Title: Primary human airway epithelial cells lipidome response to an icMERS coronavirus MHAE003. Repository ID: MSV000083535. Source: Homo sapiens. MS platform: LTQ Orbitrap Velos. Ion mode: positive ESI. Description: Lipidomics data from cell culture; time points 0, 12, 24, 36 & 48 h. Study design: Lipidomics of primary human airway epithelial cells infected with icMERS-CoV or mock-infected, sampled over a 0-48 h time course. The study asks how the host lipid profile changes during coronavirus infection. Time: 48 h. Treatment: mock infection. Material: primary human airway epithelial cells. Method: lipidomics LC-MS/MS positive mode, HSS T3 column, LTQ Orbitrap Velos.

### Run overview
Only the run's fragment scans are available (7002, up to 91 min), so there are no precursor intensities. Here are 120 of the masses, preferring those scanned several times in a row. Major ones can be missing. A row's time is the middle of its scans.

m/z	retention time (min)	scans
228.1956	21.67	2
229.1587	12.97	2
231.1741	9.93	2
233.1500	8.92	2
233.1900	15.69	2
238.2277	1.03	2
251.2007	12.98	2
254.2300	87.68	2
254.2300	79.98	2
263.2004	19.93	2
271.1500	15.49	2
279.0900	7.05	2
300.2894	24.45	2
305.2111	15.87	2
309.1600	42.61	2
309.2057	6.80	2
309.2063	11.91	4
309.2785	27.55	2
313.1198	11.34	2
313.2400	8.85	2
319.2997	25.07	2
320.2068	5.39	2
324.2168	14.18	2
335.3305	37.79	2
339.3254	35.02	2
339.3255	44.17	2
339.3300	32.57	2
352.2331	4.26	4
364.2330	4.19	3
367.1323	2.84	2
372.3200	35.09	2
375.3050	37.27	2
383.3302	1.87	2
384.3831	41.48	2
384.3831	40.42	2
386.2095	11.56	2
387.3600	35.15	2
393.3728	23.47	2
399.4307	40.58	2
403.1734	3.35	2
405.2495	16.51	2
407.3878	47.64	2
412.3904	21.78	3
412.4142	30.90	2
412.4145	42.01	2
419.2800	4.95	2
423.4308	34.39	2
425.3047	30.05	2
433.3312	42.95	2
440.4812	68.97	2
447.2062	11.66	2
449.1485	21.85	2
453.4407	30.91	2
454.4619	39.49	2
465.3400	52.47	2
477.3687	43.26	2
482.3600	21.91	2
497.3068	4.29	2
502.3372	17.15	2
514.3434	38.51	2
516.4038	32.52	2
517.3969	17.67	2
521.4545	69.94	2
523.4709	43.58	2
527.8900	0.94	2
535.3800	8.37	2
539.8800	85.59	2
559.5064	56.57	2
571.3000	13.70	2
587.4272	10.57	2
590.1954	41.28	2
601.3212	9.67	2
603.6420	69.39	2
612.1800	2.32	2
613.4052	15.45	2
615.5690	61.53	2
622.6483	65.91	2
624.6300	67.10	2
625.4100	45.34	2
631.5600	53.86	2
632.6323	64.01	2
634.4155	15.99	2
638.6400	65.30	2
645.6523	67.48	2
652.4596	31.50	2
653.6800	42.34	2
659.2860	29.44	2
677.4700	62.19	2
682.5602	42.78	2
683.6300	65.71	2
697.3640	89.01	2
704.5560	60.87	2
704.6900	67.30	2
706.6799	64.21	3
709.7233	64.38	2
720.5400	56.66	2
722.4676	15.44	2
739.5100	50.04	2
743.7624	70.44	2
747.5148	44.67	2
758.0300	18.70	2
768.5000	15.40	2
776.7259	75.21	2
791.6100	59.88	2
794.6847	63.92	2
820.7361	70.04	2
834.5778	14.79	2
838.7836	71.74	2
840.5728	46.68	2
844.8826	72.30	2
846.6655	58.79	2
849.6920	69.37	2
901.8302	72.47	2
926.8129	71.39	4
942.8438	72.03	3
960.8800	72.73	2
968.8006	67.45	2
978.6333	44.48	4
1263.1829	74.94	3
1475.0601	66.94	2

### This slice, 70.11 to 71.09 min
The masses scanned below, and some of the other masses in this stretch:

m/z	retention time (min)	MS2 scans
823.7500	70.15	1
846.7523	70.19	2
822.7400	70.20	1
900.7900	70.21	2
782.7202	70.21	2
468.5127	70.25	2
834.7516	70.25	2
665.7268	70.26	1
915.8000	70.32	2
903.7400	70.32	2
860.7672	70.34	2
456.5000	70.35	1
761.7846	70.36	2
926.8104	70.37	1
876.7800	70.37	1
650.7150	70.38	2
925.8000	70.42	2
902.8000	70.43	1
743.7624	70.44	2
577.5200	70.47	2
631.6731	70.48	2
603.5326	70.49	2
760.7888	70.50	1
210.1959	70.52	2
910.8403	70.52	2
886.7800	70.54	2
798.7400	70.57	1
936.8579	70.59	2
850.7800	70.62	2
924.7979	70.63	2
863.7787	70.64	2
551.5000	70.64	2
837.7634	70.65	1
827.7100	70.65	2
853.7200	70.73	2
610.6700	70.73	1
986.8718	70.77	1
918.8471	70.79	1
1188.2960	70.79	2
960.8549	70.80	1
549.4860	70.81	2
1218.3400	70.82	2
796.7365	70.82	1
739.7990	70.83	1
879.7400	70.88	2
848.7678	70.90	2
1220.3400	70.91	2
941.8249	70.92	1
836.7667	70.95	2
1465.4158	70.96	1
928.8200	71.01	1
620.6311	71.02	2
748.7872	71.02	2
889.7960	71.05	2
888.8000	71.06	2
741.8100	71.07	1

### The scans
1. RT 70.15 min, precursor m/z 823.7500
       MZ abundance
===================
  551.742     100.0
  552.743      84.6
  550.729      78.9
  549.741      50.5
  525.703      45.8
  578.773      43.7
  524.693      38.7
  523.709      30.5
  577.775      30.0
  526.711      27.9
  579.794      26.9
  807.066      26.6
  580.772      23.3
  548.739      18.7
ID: Ion formula probably C50H99N2O6+. This ion alone may not settle the call.

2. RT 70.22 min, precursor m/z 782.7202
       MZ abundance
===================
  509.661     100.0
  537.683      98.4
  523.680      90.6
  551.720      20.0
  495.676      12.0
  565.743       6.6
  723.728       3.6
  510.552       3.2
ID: Ion formula C48H96NO6+; adduct and structure open. A better scan would help confirm this.

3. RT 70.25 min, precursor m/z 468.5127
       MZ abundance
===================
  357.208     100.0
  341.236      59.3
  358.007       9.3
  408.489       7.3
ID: Ion formula probably C31H66NO+.

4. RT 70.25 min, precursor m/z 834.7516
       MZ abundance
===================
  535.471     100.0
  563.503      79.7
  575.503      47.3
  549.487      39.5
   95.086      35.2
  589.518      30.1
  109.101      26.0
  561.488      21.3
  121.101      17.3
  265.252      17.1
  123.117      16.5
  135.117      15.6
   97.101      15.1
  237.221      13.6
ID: triacylglycerol; TG 49:2; C52H96O6; [M+NH4]+. Sum composition; the individual chains are not resolved.
Peak formulas, by exact mass: 95.086 = C7H11+; 97.101 = C7H13+; 109.101 = C8H13+; 121.101 = C9H13+; 123.117 = C9H15+; 135.117 = C10H15+; 237.221 = C16H29O+; 265.252 = C18H33O+; 535.471 = C34H63O4+; 549.487 = C35H65O4+; 561.488 = C36H65O4+; 563.503 = C36H67O4+; 575.503 = C37H67O4+; 589.518 = C38H69O4+

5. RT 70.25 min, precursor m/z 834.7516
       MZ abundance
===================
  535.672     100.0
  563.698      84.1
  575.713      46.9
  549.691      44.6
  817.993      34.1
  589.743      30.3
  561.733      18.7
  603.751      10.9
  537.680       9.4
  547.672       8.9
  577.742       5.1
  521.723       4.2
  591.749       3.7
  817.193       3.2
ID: Ion formula C52H100NO6+; adduct and structure open. A better scan would help confirm this.

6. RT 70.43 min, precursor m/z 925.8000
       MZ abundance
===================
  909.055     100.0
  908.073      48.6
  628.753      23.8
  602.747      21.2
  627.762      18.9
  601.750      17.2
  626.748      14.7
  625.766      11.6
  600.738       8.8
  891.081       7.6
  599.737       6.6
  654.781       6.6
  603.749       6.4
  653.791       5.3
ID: Ion formula probably C59H106NO6+. What was isolated is the M+1 isotope of that ion.

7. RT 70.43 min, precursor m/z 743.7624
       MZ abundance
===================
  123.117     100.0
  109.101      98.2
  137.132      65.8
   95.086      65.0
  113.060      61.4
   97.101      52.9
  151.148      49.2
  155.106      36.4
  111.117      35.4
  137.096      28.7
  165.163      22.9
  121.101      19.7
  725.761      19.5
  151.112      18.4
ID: Formula candidates: C51H99O2+ 0.76. Top candidate: [M+H]+ of C51H98O2. If C51H99O2+: fragments: 165.163 C12H21+, 155.106 C9H15O2+, 151.148 C11H19+, 151.112 C10H15O+, 137.132 C10H17+, 137.096 C9H13O+, 123.117 C9H15+, 121.101 C9H13+, 113.060 C6H9O2+, 111.117 C8H15+, 109.101 C8H13+, 97.101 C7H13+, 95.086 C7H11+.

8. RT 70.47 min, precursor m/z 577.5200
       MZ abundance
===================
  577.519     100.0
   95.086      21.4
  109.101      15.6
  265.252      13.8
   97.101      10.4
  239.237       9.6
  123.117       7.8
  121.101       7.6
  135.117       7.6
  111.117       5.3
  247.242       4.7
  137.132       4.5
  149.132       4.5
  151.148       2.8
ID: Ion formula C37H69O4+; adduct and structure open. Class: Glycerolipids.
Peak formulas, by exact mass: 95.086 = C7H11+; 97.101 = C7H13+; 109.101 = C8H13+; 111.117 = C8H15+; 121.101 = C9H13+; 123.117 = C9H15+; 135.117 = C10H15+; 137.132 = C10H17+; 149.132 = C11H17+; 151.148 = C11H19+; 239.237 = C16H31O+; 247.242 = C18H31+; 265.252 = C18H33O+; 577.519 = precursor

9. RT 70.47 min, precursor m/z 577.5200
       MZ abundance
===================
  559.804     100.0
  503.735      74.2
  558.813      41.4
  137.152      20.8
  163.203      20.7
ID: Ion formula C37H69O4+; adduct and structure open. A better scan would help confirm this.

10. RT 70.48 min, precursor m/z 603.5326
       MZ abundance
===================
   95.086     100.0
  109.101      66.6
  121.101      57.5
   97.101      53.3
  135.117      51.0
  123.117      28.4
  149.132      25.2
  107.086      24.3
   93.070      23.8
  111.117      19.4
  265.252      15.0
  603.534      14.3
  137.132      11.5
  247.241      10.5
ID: Ion formula C39H71O4+; adduct and structure open. Class: Glycerolipids.
Peak formulas, by exact mass: 93.070 = C7H9+; 95.086 = C7H11+; 97.101 = C7H13+; 107.086 = C8H11+; 109.101 = C8H13+; 111.117 = C8H15+; 121.101 = C9H13+; 123.117 = C9H15+; 135.117 = C10H15+; 137.132 = C10H17+; 149.132 = C11H17+; 247.241 = C18H31+; 265.252 = C18H33O+; 603.534 = precursor

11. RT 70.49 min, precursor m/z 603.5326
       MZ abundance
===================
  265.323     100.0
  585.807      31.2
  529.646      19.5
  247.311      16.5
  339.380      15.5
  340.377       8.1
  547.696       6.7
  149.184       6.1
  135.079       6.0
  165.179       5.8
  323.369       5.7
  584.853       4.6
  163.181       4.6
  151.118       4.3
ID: Ion formula C39H71O4+; adduct and structure open. A better scan would help confirm this.

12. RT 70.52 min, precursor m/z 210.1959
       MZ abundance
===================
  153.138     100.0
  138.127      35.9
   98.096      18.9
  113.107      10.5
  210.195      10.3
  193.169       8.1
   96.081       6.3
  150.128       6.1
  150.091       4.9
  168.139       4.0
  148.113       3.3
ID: Ion C12H24N3+, likely [M+H]+ of C12H23N3; structure open.
Peak formulas, by exact mass: 96.081 = C6H10N+; 98.096 = C6H12N+; 113.107 = C6H13N2+; 138.127 = C9H16N+; 150.128 = C10H16N+; 153.138 = C9H17N2+; 193.169 = C12H21N2+; 210.195 = precursor

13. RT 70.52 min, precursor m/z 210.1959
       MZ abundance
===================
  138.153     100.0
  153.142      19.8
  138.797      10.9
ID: Ion formula C12H24N3+; adduct and structure open. A better scan would help confirm this. Some main peaks are unassigned, so the spectrum may be mixed.

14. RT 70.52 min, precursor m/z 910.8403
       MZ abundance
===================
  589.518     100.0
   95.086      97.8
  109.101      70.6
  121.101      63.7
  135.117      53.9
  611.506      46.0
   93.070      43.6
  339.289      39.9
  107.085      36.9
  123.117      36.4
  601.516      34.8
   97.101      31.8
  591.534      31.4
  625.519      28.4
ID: Small ions: 135.117 C10H15+, 123.117 C9H15+, 121.101 C9H13+, 109.101 C8H13+, 107.085 C8H11+, 97.101 C7H13+, 95.086 C7H11+, 93.070 C7H9+.

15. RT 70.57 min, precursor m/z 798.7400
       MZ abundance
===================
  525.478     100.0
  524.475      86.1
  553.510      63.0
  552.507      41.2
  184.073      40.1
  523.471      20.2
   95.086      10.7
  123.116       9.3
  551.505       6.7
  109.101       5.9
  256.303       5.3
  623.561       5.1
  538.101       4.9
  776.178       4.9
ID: Small ions: 109.101 C8H13+, 95.086 C7H11+.

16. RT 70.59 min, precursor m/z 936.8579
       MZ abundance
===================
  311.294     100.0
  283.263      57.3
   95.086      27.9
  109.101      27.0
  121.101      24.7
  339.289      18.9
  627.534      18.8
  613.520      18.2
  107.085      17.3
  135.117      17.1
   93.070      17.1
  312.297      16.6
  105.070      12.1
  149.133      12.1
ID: Small ions: 149.133 C11H17+, 135.117 C10H15+, 121.101 C9H13+, 109.101 C8H13+, 107.085 C8H11+, 105.070 C8H9+, 95.086 C7H11+, 93.070 C7H9+.

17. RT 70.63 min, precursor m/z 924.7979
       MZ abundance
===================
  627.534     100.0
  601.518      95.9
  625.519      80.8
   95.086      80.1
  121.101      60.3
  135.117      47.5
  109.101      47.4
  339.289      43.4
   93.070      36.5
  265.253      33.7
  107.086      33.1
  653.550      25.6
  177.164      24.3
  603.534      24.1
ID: triacylglycerol; TG 56:6; C59H102O6; [M+NH4]+.
Peak formulas, by exact mass: 93.070 = C7H9+; 95.086 = C7H11+; 107.086 = C8H11+; 109.101 = C8H13+; 121.101 = C9H13+; 135.117 = C10H15+; 177.164 = C13H21+; 265.253 = C18H33O+; 339.289 = C21H39O3+; 601.518 = C39H69O4+; 603.534 = C39H71O4+; 625.519 = C41H69O4+; 627.534 = C41H71O4+; 653.550 = C43H73O4+

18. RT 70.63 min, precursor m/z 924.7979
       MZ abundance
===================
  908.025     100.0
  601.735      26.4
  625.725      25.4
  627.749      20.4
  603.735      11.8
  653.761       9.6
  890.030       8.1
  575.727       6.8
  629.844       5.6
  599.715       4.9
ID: Ion formula probably C59H106NO6+. A better scan would help confirm this. Some main peaks are unassigned, so the spectrum may be mixed.

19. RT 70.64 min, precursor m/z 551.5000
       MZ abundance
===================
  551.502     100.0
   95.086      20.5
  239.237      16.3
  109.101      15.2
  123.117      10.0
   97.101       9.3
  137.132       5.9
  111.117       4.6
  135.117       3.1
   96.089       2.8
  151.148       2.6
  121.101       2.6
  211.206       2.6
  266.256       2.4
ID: Ion formula probably C35H67O4+. A better scan would help confirm this.
Peak formulas, by exact mass: 95.086 = C7H11+; 97.101 = C7H13+; 109.101 = C8H13+; 111.117 = C8H15+; 121.101 = C9H13+; 123.117 = C9H15+; 135.117 = C10H15+; 137.132 = C10H17+; 151.148 = C11H19+; 211.206 = C14H27O+; 239.237 = C16H31O+; 551.502 = precursor

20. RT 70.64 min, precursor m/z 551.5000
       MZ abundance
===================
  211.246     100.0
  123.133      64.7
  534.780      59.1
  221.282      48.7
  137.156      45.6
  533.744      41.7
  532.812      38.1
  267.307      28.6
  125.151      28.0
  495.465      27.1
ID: Ion formula probably C35H67O4+. A better scan would help confirm this.

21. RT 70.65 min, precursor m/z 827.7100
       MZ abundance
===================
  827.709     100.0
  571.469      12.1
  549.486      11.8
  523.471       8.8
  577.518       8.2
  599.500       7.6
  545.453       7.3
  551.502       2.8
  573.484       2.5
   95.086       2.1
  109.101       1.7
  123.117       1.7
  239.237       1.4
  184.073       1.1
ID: Ion C51H96NaO6+, likely [M+Na]+ of C51H96O6; structure open. Class: Glycerolipids.
Peak formulas, by exact mass: 95.086 = C7H11+; 109.101 = C8H13+; 123.117 = C9H15+; 239.237 = C16H31O+; 571.469 = C35H64NaO4+; 599.500 = C37H68NaO4+; 827.709 = precursor

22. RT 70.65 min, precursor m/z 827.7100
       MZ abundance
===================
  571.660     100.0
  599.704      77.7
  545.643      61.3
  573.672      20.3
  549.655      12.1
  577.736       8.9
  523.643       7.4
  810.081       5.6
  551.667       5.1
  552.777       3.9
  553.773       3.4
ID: Ion formula C51H96NaO6+; adduct and structure open. A better scan would help confirm this.

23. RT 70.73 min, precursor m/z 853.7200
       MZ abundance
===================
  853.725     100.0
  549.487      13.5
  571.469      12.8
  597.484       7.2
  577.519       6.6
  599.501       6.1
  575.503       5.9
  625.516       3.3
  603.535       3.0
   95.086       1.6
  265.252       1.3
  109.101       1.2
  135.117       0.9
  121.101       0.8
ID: Ion formula probably C53H98NaO6+.
Peak formulas, by exact mass: 95.086 = C7H11+; 109.101 = C8H13+; 121.101 = C9H13+; 135.117 = C10H15+; 265.252 = C18H33O+; 597.484 = C37H66NaO4+; 625.516 = C39H70NaO4+; 853.725 = precursor

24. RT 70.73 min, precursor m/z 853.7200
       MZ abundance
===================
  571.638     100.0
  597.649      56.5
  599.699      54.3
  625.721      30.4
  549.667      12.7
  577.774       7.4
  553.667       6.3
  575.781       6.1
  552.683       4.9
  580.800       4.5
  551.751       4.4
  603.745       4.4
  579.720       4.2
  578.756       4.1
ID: Ion formula C53H98NaO6+; adduct and structure open. A better scan would help confirm this.

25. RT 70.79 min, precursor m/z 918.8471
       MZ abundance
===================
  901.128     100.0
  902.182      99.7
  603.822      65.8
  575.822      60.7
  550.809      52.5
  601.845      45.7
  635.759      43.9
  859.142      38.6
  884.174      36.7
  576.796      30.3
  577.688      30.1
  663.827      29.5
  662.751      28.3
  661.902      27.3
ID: Ion formula probably C58H112NO6+.

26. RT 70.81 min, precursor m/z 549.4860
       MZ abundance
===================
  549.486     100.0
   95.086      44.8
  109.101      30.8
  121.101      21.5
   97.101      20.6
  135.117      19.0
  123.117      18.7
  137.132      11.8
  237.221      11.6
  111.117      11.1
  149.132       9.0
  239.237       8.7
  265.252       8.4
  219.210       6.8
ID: Ion C35H65O4+, likely [M+H-H2O]+ of C35H66O5; structure open. Class: Glycerolipids.
Peak formulas, by exact mass: 95.086 = C7H11+; 97.101 = C7H13+; 109.101 = C8H13+; 111.117 = C8H15+; 121.101 = C9H13+; 123.117 = C9H15+; 135.117 = C10H15+; 137.132 = C10H17+; 149.132 = C11H17+; 219.210 = C16H27+; 237.221 = C16H29O+; 239.237 = C16H31O+; 265.252 = C18H33O+; 549.486 = precursor

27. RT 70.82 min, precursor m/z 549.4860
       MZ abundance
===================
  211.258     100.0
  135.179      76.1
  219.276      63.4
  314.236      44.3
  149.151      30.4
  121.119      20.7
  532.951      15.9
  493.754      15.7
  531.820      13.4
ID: Ion formula C35H65O4+; adduct and structure open. A better scan would help confirm this.

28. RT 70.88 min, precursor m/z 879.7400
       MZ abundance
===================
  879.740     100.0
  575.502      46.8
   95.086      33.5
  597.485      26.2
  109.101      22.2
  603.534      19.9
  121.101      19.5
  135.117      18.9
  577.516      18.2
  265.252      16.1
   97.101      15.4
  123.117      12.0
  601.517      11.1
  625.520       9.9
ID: Ion C55H100NaO6+, likely [M+Na]+ of C55H100O6; structure open. Class: Glycerolipids.
Peak formulas, by exact mass: 95.086 = C7H11+; 97.101 = C7H13+; 109.101 = C8H13+; 121.101 = C9H13+; 123.117 = C9H15+; 135.117 = C10H15+; 265.252 = C18H33O+; 879.740 = precursor

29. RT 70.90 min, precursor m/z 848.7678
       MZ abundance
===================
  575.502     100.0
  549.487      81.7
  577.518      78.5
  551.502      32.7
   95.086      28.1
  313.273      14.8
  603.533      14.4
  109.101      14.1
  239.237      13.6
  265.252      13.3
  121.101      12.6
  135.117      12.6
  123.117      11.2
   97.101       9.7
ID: Lipid: TG 50:2 (C53H98O6, [M+NH4]+).
Peak formulas, by exact mass: 95.086 = C7H11+; 97.101 = C7H13+; 109.101 = C8H13+; 121.101 = C9H13+; 123.117 = C9H15+; 135.117 = C10H15+; 239.237 = C16H31O+; 265.252 = C18H33O+; 313.273 = C19H37O3+; 549.487 = C35H65O4+; 551.502 = C35H67O4+; 575.502 = C37H67O4+; 577.518 = C37H69O4+; 603.533 = C39H71O4+

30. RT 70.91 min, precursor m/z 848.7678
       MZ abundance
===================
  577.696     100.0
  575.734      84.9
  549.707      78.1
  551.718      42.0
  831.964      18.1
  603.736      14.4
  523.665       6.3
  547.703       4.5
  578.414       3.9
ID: Ion formula probably C53H102NO6+.

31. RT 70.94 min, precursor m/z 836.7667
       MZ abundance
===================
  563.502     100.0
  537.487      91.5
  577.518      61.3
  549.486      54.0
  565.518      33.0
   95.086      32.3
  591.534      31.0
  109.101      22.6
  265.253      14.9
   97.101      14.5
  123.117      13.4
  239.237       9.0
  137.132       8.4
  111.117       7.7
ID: [M+NH4]+ of TG 49:1, C52H98O6 (rule-based lipid annotation).
Peak formulas, by exact mass: 95.086 = C7H11+; 97.101 = C7H13+; 109.101 = C8H13+; 111.117 = C8H15+; 123.117 = C9H15+; 137.132 = C10H17+; 239.237 = C16H31O+; 265.253 = C18H33O+; 537.487 = C34H65O4+; 549.486 = C35H65O4+; 563.502 = C36H67O4+; 565.518 = C36H69O4+; 577.518 = C37H69O4+; 591.534 = C38H71O4+

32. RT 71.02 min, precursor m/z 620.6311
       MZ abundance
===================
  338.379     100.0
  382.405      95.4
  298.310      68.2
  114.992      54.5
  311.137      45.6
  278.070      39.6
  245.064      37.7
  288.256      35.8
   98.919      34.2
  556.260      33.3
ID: Probably Cer 41:0;O2, C41H83NO3, as [M+H-H2O]+.

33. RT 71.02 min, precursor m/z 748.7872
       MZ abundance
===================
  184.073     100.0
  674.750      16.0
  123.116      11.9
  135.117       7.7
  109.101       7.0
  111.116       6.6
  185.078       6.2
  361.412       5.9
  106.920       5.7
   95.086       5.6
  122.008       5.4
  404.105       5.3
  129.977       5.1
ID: Small ions: 135.117 C10H15+, 123.116 C9H15+, 111.116 C8H15+, 109.101 C8H13+, 95.086 C7H11+.

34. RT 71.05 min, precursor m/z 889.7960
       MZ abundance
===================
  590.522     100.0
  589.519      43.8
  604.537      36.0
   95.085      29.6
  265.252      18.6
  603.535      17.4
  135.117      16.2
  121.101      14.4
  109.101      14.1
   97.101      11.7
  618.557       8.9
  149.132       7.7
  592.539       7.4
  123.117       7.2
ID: Ion C55H105N2O6+; neutral C55H101NO6, RDBE 6; structure open.
Peak formulas, by exact mass: 95.085 = C7H11+; 97.101 = C7H13+; 109.101 = C8H13+; 121.101 = C9H13+; 123.117 = C9H15+; 135.117 = C10H15+; 149.132 = C11H17+; 265.252 = C18H33O+; 589.519 = C38H69O4+; 603.535 = C39H71O4+

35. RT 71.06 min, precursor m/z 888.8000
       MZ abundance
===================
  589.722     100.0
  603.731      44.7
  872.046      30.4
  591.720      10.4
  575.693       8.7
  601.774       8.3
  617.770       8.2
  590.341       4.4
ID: Ion formula probably C56H106NO6+.

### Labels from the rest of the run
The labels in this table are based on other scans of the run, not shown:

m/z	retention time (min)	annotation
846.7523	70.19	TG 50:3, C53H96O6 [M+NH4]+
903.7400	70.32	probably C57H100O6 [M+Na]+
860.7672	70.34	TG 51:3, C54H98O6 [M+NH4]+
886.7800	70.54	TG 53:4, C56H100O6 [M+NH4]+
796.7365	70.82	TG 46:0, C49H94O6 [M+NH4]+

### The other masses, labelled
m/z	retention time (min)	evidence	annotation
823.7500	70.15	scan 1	tentatively C50H99N2O6+
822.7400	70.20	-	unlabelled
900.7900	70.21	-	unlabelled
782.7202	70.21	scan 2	probably C48H96NO6+
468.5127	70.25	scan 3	tentatively C31H66NO+
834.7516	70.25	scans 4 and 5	TG 49:2, C52H96O6 [M+NH4]+
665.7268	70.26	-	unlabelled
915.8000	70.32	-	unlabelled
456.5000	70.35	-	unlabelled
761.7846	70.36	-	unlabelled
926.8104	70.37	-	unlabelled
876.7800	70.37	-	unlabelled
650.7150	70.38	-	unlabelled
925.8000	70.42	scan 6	perhaps an isotope peak of C59H106NO6+
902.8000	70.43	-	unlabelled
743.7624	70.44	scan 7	unlabelled
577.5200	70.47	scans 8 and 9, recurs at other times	C37H69O4+ (perhaps background, or a peak's tail)
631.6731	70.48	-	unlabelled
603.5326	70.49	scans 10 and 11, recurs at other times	C39H71O4+ (perhaps background, or a peak's tail)
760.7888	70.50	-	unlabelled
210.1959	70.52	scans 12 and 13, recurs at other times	probably C12H23N3 [M+H]+ (perhaps background, or a peak's tail)
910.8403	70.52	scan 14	unlabelled
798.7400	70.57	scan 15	unlabelled
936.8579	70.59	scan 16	unlabelled
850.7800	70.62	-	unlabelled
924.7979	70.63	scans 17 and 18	TG 56:6, C59H102O6 [M+NH4]+
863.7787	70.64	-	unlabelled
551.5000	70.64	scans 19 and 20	tentatively C35H67O4+
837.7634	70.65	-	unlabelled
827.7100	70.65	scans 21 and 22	probably C51H96O6 [M+Na]+
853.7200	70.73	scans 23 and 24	tentatively C53H98NaO6+
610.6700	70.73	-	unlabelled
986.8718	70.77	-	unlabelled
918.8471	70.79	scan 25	tentatively C58H112NO6+
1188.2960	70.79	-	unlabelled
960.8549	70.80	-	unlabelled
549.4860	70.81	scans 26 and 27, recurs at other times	probably C35H66O5 [M+H-H2O]+ (perhaps background, or a peak's tail)
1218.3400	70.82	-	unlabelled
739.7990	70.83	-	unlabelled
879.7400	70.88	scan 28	probably C55H100O6 [M+Na]+
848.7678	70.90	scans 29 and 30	TG 50:2, C53H98O6 [M+NH4]+
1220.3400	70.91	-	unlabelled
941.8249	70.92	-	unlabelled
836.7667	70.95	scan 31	TG 49:1, C52H98O6 [M+NH4]+
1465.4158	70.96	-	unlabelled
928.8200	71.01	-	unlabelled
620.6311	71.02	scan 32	likely Cer 41:0;O2, C41H83NO3 [M+H-H2O]+
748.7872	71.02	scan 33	unlabelled
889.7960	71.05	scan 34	C55H105N2O6+
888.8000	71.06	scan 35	tentatively C56H106NO6+
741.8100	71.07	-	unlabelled